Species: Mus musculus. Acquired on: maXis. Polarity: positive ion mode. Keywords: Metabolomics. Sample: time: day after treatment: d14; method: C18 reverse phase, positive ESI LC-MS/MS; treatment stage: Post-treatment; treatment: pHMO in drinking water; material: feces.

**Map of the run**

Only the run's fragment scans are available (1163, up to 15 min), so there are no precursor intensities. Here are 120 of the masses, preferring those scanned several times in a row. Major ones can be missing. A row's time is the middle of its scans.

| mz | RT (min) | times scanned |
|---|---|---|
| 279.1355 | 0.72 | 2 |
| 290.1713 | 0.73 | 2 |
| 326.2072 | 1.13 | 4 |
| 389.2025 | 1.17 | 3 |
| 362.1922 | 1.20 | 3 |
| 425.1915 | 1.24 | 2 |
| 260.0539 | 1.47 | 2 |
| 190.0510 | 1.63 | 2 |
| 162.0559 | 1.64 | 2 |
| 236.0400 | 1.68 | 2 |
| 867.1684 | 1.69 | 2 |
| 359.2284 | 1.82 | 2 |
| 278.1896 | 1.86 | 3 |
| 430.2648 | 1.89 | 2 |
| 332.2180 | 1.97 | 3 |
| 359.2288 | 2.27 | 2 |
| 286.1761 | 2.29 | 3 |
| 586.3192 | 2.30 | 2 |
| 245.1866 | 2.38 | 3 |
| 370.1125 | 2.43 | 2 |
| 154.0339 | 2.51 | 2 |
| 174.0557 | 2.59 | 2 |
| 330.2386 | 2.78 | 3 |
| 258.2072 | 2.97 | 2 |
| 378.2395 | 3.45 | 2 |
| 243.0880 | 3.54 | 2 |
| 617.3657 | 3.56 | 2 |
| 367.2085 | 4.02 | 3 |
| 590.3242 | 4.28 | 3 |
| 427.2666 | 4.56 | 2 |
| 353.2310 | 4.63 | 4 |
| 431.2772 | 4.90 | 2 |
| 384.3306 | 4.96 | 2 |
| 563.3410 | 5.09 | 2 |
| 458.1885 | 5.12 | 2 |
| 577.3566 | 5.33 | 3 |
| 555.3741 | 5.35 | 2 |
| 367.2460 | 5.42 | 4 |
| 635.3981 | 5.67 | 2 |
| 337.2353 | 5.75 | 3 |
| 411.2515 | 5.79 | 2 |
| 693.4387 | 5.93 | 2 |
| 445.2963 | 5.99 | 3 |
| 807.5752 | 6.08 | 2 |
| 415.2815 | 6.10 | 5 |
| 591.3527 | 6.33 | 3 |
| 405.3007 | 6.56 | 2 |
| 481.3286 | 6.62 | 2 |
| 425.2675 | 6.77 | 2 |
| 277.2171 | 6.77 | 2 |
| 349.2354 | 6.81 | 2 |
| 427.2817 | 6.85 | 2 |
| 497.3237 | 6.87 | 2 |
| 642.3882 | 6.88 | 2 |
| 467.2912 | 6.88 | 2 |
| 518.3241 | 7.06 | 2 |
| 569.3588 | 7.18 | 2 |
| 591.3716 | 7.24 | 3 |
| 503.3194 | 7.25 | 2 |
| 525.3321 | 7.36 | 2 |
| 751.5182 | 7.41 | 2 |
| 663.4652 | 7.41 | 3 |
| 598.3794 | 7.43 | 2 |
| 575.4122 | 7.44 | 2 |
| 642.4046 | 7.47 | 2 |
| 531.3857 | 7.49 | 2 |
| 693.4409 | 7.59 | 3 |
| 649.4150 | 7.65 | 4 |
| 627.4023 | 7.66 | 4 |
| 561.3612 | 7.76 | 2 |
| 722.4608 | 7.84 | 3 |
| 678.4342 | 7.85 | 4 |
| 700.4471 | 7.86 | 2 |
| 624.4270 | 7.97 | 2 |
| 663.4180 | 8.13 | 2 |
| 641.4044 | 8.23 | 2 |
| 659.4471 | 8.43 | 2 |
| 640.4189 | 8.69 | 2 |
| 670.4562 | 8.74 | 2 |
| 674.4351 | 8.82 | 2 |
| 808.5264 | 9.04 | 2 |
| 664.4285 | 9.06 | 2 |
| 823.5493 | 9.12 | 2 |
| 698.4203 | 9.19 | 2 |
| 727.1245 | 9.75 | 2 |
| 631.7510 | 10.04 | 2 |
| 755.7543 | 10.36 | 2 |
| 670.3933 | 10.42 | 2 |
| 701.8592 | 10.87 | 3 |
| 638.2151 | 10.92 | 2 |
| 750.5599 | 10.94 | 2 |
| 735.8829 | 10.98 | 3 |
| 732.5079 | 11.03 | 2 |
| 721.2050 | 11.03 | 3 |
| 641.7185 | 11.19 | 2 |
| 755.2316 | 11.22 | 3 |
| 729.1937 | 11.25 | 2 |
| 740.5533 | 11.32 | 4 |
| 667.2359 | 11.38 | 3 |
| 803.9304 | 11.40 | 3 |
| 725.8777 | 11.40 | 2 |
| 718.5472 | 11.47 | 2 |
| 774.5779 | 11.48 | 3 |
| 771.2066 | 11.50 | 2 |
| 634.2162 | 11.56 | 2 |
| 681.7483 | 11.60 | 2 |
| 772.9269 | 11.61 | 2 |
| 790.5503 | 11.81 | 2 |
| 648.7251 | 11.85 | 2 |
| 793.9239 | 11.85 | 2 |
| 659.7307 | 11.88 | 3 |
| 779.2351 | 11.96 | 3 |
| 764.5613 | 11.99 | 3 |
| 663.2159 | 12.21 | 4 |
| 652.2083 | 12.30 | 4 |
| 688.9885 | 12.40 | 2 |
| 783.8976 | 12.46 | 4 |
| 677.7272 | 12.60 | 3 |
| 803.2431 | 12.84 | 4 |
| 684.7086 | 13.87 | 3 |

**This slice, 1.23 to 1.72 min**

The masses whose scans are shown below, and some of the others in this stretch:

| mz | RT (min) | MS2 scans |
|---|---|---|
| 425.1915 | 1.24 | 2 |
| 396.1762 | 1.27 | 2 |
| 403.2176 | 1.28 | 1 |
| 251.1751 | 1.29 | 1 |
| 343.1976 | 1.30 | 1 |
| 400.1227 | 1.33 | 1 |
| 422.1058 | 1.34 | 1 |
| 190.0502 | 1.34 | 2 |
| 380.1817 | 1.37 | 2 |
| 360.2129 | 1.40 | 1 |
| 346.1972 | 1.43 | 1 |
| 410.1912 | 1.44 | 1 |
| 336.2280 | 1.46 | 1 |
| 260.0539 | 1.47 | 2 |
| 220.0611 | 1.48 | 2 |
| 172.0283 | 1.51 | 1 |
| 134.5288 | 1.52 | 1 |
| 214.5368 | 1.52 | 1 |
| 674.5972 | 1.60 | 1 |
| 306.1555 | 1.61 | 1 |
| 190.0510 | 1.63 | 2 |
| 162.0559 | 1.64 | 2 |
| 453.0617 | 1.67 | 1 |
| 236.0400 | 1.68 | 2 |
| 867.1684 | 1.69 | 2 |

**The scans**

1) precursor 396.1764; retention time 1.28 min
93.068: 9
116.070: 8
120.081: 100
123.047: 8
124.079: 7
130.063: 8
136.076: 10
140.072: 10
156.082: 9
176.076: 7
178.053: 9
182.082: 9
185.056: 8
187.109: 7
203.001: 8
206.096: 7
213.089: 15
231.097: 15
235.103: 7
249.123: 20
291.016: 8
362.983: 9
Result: By mass alone: 120.081 C8H10N+, 116.070 C5H10NO2+. Possible markers: 120.081 (phenylalanine immonium). No formula scored well. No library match.

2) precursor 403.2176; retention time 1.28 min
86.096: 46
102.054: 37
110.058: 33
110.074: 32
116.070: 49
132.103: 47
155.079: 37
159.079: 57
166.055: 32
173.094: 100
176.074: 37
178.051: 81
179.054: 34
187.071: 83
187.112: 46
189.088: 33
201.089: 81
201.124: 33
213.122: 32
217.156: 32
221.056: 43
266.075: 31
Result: By mass alone: 132.103 C6H14NO2+, 116.070 C5H10NO2+, 102.054 C4H8NO2+, 86.096 C5H12N+. Possible markers: 86.096 (leucine or isoleucine immonium). No formula scored well. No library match.

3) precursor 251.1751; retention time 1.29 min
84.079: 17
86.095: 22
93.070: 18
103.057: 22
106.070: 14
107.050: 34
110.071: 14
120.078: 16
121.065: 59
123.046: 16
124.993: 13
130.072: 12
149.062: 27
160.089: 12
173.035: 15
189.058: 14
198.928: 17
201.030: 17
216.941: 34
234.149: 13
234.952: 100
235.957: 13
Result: Neutral losses: NH3 to 234.149. Tentative composition C14H23N2O2+. Much of the strong signal is not assigned to this ion.

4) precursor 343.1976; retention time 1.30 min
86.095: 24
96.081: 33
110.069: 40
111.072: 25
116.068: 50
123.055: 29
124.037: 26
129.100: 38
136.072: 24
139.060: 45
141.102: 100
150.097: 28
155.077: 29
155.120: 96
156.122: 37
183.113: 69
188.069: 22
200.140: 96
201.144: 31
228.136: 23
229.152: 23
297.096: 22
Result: Tentative composition C15H27N4O5+. This spectrum alone may not be enough to confirm it. Estimated probability 0.55.

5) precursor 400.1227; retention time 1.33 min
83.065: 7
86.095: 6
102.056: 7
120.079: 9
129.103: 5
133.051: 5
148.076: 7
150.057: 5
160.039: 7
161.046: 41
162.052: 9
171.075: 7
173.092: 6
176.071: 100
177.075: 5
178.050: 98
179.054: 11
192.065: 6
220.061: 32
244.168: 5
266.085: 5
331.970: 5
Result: Neutral losses: C6H12O6 to 220.061. Tentative composition C17H22NO10+. Estimated probability 0.64.

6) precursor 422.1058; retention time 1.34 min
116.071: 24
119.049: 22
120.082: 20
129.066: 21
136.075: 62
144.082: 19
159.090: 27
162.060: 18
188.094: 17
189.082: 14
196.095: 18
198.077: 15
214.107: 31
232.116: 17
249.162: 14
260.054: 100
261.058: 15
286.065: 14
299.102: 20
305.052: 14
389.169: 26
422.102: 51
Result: Neutral losses: C6H10O5 to 260.054. By mass alone: 120.082 C8H10N+, 116.071 C5H10NO2+. Possible markers: 120.082 (phenylalanine immonium). No formula scored well. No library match.

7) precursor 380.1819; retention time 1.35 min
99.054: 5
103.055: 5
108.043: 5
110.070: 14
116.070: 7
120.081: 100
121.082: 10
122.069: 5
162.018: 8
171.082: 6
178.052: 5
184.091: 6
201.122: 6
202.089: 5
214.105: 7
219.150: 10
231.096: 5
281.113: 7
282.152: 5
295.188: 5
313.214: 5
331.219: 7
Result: Tentative composition C18H26N3O6+. Estimated probability 0.58.

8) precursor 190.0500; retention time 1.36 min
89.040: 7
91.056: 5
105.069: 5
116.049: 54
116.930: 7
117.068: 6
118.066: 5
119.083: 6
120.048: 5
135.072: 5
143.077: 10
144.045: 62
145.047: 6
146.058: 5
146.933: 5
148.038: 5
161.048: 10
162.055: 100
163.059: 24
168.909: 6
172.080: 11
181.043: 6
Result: Neutral losses: CO to 162.055, CH2O2 to 144.045, C2H2O3 to 116.049. [M+H]+ of C10H7NO3, probably Kynurenic acid, O=C(O)c1cc(=O)c2ccccc2[nH]1. Estimated probability 0.73.
Structure candidates for C10H7NO3 [M+H]+, most likely first:
Kynurenic acid, O=C(O)c1cc(=O)c2ccccc2[nH]1: 0.73
8-hydroxy-2-quinolinecarboxylic acid, O=C(O)c1ccc2cccc(O)c2n1: 0.05
not listed: 0.22

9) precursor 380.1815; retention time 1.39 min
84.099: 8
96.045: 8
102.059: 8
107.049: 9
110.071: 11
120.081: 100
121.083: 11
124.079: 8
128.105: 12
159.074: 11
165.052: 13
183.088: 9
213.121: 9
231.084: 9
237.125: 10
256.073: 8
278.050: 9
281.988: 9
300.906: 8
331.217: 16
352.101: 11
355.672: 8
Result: By mass alone: 120.081 C8H10N+, 96.045 C5H6NO+. Possible markers: 120.081 (phenylalanine immonium). No formula scored well. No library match.

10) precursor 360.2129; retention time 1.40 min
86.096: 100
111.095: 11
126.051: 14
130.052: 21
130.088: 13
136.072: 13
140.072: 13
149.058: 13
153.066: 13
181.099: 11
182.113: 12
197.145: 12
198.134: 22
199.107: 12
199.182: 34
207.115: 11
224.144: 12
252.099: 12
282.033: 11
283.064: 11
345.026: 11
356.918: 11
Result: By mass alone: 86.096 C5H12N+. Possible markers: 86.096 (leucine or isoleucine immonium). No formula scored well. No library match.

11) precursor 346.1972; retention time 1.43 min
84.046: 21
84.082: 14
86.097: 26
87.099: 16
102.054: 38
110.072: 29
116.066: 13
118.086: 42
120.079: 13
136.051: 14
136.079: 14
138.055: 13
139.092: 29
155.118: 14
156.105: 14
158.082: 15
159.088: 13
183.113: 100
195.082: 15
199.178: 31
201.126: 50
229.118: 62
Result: Tentative composition C15H28N3O6+. Estimated probability 0.58.
Structure candidates for C15H27N3O6 [M+H]+, most likely first:
Glu-Val-Val, CC(C)C(NC(=O)C(NC(=O)C(N)CCC(=O)O)C(C)C)C(=O)O: 0.15
Asp-Ile-Val, CCC(C)C(NC(=O)C(N)CC(=O)O)C(=O)NC(C(=O)O)C(C)C: 0.08
Leu-Asp-Val, CC(C)CC(N)C(=O)NC(CC(=O)O)C(=O)NC(C(=O)O)C(C)C: 0.06
not listed: 0.71

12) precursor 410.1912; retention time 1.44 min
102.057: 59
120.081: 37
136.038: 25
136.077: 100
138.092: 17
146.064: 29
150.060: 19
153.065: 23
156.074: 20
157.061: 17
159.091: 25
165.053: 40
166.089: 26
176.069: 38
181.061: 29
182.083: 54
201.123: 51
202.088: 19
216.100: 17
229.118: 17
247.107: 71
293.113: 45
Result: C19H28N3O7+; most likely C19H27N3O7 as [M+H]+. No structure assigned. Estimated probability 0.81.
Structure candidates for C19H27N3O7 [M+H]+, most likely first:
Val-Glu-Tyr, CC(C)C(N)C(=O)NC(CCC(=O)O)C(=O)NC(Cc1ccc(O)cc1)C(=O)O: 0.19
Glu-Val-Tyr, CC(C)C(NC(=O)C(N)CCC(=O)O)C(=O)NC(Cc1ccc(O)cc1)C(=O)O: 0.09
Tyr-Glu-Val, CC(C)C(NC(=O)C(CCC(=O)O)NC(=O)C(N)Cc1ccc(O)cc1)C(=O)O: 0.03
CCCC(NC(=O)C(N)CCC(=O)O)C(=O)NC(Cc1ccc(O)cc1)C(=O)O (in silico): 0.03
not listed: 0.66

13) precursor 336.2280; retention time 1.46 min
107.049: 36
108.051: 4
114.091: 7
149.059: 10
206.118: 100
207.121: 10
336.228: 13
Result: C18H30N3O3+; most likely C18H29N3O3 as [M+H]+. No structure assigned. Estimated probability 0.99. Likely class: Phenols.
Structure candidates for C18H29N3O3 [M+H]+, most likely first:
CC(=O)NCCCCNCCCNC(=O)CCc1ccc(O)cc1 (in silico): 0.22
not listed: 0.78

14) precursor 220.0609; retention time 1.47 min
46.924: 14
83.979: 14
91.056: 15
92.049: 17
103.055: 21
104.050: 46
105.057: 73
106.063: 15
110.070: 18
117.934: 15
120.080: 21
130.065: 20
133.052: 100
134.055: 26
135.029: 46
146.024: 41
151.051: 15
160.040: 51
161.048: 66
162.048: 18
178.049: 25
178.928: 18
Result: Neutral losses: C2H2O to 178.049, C2H4O2 to 160.040. C11H10NO4+; most likely C11H9NO4 as [M+H]+. No structure assigned. Estimated probability 0.70.

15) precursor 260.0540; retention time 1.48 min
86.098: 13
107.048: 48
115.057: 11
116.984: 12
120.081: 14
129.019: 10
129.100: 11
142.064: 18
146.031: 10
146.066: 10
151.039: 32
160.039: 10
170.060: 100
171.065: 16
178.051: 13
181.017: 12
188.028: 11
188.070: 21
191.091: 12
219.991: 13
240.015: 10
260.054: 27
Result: By mass alone: 120.081 C8H10N+. Ranked ion formulas (unconfirmed): C13H10NO5+ 0.31. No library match.

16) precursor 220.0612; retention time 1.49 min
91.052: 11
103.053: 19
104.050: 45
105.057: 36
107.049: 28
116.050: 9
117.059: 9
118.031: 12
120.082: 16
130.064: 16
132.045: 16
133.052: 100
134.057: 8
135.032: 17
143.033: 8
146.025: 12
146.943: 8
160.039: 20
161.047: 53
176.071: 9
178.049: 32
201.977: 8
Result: Neutral losses: C2H4O2 to 160.039. C11H10NO4+; most likely C11H9NO4 as [M+H]+. No structure assigned. Estimated probability 0.82.

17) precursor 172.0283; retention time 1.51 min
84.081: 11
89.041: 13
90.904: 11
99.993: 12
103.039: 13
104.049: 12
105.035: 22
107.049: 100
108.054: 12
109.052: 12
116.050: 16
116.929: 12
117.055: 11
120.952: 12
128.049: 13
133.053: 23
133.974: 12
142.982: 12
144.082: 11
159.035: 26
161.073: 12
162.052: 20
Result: No formula scored well. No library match.

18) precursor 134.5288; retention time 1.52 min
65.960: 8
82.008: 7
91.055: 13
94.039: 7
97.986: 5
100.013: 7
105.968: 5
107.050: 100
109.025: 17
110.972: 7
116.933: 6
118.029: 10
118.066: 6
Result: No formula scored well. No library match.

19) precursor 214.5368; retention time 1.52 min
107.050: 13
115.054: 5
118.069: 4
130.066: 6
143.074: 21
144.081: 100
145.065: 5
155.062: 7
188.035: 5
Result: No formula scored well. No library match.

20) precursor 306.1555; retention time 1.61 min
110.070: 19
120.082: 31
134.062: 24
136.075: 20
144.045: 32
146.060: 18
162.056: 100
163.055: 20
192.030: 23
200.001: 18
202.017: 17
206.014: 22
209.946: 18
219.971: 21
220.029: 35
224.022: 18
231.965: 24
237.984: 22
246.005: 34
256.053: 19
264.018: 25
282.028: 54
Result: By mass alone: 120.082 C8H10N+. Possible markers: 120.082 (phenylalanine immonium). No formula scored well. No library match.

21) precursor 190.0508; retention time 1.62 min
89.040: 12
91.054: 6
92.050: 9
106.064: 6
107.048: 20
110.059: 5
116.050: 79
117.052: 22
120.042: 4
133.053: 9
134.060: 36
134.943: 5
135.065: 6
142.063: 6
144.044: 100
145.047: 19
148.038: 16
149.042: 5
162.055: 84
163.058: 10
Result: Reads as metal adduct ion. Estimated probability 0.68.

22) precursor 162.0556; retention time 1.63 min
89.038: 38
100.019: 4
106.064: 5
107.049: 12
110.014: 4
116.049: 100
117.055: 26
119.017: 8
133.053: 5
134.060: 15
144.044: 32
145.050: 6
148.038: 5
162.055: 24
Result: Ion formula C9H8NO2+; adduct and structure open. Estimated probability 1.00. Likely class: Quinolines and derivatives.

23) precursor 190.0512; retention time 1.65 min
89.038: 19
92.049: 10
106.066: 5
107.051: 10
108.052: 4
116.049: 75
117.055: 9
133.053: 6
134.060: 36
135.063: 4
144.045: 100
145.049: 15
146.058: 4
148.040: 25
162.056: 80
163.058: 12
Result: Reads as metal adduct ion. Estimated probability 0.68.

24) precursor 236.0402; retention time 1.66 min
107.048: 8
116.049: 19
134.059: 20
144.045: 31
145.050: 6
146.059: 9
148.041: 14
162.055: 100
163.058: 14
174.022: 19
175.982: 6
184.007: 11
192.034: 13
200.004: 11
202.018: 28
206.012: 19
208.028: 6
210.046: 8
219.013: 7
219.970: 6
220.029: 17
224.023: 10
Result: No formula scored well. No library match.

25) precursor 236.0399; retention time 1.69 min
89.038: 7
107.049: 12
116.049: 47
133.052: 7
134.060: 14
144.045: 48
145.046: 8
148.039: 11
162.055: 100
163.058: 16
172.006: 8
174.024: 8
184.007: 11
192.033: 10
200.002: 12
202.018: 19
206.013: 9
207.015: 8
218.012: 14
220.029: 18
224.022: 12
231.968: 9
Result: No formula scored well. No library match.

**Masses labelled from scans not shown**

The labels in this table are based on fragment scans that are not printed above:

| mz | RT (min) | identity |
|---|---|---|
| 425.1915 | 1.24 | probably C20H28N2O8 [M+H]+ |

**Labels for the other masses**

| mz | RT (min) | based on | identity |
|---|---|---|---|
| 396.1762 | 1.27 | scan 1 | no label |
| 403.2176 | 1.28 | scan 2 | no label |
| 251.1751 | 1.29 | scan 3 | tentatively C14H23N2O2+ (the spectrum may be mixed) |
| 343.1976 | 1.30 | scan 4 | tentatively C15H27N4O5+ |
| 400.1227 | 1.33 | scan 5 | tentatively C17H22NO10+ |
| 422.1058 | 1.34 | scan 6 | no label |
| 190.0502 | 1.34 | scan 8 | likely Kynurenic acid, C10H7NO3 [M+H]+ |
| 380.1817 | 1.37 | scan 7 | tentatively C18H26N3O6+ |
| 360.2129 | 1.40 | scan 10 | no label |
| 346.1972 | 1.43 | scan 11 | tentatively C15H28N3O6+ |
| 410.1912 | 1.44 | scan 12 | probably C19H27N3O7 [M+H]+ |
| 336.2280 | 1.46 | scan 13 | probably C18H29N3O3 [M+H]+ |
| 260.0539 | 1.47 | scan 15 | no label |
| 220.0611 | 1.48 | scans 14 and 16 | probably C11H9NO4 [M+H]+ |
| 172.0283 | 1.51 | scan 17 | no label |
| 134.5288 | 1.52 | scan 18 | no label |
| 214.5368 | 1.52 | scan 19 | no label |
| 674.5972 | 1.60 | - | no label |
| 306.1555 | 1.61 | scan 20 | no label |
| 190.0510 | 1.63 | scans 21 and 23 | probably a metal adduct ion |
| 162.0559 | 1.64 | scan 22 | C9H8NO2+ |
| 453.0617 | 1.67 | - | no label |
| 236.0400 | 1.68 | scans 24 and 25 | no label |
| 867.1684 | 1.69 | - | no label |